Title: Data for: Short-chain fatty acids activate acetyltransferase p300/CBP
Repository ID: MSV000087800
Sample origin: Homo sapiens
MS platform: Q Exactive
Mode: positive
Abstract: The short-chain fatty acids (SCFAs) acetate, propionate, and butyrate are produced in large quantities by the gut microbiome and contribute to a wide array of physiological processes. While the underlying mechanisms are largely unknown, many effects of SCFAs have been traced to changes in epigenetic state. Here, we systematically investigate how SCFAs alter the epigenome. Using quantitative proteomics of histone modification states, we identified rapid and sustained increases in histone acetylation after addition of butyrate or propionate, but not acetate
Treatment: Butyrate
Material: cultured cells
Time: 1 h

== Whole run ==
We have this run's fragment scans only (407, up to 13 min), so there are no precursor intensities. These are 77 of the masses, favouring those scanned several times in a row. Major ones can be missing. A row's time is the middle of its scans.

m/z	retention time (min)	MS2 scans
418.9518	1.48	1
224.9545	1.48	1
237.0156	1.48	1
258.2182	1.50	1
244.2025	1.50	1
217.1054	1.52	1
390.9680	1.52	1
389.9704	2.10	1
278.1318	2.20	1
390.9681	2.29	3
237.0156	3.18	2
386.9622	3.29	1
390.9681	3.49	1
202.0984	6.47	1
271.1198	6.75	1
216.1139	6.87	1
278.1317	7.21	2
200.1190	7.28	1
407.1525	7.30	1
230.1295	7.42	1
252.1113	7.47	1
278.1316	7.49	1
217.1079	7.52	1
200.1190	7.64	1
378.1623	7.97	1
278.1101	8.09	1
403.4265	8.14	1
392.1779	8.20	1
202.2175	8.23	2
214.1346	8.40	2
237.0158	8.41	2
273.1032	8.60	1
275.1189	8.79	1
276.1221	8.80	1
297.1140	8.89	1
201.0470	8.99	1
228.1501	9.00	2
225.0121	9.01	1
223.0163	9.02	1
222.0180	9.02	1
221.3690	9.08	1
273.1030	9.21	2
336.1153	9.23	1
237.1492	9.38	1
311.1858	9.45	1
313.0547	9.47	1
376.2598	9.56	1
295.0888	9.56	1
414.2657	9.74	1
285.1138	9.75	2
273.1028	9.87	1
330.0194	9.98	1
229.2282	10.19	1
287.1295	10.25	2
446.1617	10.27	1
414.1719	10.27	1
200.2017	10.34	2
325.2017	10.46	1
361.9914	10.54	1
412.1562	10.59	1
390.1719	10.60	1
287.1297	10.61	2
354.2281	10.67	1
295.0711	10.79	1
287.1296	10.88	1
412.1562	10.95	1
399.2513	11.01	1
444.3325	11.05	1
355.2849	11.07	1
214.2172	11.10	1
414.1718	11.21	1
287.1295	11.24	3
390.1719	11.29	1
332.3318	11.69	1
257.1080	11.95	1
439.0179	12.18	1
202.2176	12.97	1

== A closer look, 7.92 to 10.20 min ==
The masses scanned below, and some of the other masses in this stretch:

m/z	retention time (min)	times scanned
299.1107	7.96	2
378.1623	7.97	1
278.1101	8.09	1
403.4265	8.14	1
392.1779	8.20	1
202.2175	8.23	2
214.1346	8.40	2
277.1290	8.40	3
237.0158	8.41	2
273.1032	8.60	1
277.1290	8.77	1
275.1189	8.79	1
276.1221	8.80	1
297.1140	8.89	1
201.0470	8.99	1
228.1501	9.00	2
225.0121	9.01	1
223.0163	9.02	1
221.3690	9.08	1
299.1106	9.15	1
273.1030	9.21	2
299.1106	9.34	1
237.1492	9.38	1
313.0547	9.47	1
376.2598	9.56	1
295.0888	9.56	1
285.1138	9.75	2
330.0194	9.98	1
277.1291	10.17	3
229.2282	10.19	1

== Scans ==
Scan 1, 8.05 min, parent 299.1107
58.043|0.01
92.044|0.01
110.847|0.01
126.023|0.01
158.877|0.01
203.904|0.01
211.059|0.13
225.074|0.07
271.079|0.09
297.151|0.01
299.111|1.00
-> C12H20O7, seen as [M+Na]+; assigned to Triethyl citrate, CCOC(=O)CC(O)(CC(=O)OCC)C(=O)OCC. Estimated probability 0.91. Likely class: Carboxylic acids and derivatives.
Candidates for C12H20O7 [M+Na]+, with the chance of each: Triethyl citrate, CCOC(=O)CC(O)(CC(=O)OCC)C(=O)OCC, p=0.91 | not listed, p=0.09

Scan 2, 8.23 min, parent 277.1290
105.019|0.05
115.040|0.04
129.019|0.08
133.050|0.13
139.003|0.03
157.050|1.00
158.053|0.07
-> C12H20O7, seen as [M+H]+. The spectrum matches Triethyl citrate, CCOC(=O)CC(O)(CC(=O)OCC)C(=O)OCC (MSI level 2). Compound class: Organic acids and derivatives / Carboxylic acids and derivatives.

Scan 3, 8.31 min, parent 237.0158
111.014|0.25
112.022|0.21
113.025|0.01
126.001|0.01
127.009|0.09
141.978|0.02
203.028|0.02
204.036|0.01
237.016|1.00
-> Likely formula C10H8N2OS2 ([M+H]+, ion C10H9N2OS2+). Estimated probability 0.98. Likely class: Pyridines and derivatives.

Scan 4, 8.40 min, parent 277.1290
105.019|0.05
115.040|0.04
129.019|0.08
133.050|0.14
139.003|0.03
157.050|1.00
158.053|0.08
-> Putatively Triethyl citrate (C12H20O7, [M+H]+): CCOC(=O)CC(O)(CC(=O)OCC)C(=O)OCC. Class: Organic acids and derivatives > Carboxylic acids and derivatives.

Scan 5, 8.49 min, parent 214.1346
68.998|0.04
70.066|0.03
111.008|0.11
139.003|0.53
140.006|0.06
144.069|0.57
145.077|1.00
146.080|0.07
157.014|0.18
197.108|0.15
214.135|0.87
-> Likely formula C13H15N3 ([M+H]+, ion C13H16N3+). Estimated probability 0.99.

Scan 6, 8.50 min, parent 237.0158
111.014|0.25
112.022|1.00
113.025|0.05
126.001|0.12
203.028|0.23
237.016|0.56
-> Likely formula C10H8N2OS2 ([M+H]+, ion C10H9N2OS2+). Estimated probability 0.97. Likely class: Pyridines and derivatives.
Candidates for C10H8N2OS2 [M+H]+, with the chance of each: 2-(pyridin-2-yldisulfanyl)pyridin-3-ol, Oc1cccnc1SSc1ccccn1, p=0.46 | 6-(pyridin-2-yldisulfanyl)pyridin-3-ol, Oc1ccc(SSc2ccccn2)nc1, p=0.13 | not listed, p=0.41

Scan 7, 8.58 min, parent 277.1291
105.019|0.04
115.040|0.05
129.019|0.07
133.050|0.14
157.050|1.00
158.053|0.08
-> Triethyl citrate, C12H20O7, [M+H]+, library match (level 2). SMILES C(C(=O)OCC)C(O)(CC(=O)OCC)C(=O)OCC

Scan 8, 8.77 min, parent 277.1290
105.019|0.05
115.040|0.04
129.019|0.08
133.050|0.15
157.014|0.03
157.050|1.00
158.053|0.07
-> C12H20O7, seen as [M+H]+. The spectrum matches Triethyl citrate, CCOC(=O)CC(O)(CC(=O)OCC)C(=O)OCC (MSI level 2).

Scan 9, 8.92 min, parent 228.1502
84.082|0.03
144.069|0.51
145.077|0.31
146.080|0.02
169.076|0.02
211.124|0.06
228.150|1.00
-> Likely formula C14H17N3 ([M+H]+, ion C14H18N3+). Estimated probability 0.99. Likely class: Quinolines and derivatives.

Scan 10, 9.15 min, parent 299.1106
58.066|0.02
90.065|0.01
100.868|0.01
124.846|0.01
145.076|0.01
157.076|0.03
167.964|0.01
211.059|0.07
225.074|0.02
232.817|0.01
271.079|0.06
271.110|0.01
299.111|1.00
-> C12H20O7, seen as [M+Na]+; assigned to Triethyl citrate, CCOC(=O)CC(O)(CC(=O)OCC)C(=O)OCC. Estimated probability 0.91. Likely class: Carboxylic acids and derivatives.
Candidates for C12H20O7 [M+Na]+, with the chance of each: Triethyl citrate, CCOC(=O)CC(O)(CC(=O)OCC)C(=O)OCC, p=0.91 | not listed, p=0.09

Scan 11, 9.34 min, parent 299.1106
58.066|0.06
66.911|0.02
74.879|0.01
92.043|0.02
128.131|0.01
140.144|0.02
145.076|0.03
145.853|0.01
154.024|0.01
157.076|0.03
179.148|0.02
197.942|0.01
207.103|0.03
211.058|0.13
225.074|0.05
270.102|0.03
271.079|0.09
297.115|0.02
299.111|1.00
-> C12H20O7, seen as [M+Na]+; assigned to Triethyl citrate, CCOC(=O)CC(O)(CC(=O)OCC)C(=O)OCC. Estimated probability 0.91. Likely class: Carboxylic acids and derivatives.
Candidates for C12H20O7 [M+Na]+, with the chance of each: Triethyl citrate, CCOC(=O)CC(O)(CC(=O)OCC)C(=O)OCC, p=0.91 | not listed, p=0.09

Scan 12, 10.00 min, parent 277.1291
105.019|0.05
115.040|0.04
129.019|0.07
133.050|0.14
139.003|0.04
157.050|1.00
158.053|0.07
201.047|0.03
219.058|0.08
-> Putatively Triethyl citrate (C12H20O7, [M+H]+): CCOC(=O)CC(O)(CC(=O)OCC)C(=O)OCC

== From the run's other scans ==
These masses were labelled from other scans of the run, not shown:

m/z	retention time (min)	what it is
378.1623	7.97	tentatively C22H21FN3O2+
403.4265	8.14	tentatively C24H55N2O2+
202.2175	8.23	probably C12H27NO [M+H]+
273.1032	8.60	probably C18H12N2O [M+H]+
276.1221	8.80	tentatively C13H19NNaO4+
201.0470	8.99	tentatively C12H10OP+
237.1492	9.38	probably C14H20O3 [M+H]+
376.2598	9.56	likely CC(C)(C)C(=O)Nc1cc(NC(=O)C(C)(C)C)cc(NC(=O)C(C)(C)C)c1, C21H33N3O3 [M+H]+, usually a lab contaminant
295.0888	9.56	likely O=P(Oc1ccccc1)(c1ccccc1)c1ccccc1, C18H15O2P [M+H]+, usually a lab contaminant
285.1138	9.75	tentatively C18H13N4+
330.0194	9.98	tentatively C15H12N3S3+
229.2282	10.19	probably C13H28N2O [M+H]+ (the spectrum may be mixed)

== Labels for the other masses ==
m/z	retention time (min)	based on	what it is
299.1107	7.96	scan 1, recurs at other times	Triethyl citrate, C12H20O7 [M+Na]+, usually a lab contaminant (perhaps background, or a peak's tail)
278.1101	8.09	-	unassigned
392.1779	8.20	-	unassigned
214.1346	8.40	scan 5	probably C13H15N3 [M+H]+
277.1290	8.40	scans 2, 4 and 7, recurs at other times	putatively Triethyl citrate, C12H20O7 [M+H]+, usually a lab contaminant (perhaps background, or a peak's tail)
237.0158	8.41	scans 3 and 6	probably C10H8N2OS2 [M+H]+
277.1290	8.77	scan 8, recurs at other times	putatively Triethyl citrate, C12H20O7 [M+H]+, usually a lab contaminant (perhaps background, or a peak's tail)
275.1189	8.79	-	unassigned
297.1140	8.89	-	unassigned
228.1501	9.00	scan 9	probably C14H17N3 [M+H]+
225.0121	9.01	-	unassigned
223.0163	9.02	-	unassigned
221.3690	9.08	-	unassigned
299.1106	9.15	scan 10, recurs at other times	Triethyl citrate, C12H20O7 [M+Na]+, usually a lab contaminant (perhaps background, or a peak's tail)
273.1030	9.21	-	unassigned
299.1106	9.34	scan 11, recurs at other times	Triethyl citrate, C12H20O7 [M+Na]+, usually a lab contaminant (perhaps background, or a peak's tail)
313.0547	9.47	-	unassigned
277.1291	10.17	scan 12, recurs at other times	putatively Triethyl citrate, C12H20O7 [M+H]+, usually a lab contaminant (perhaps background, or a peak's tail)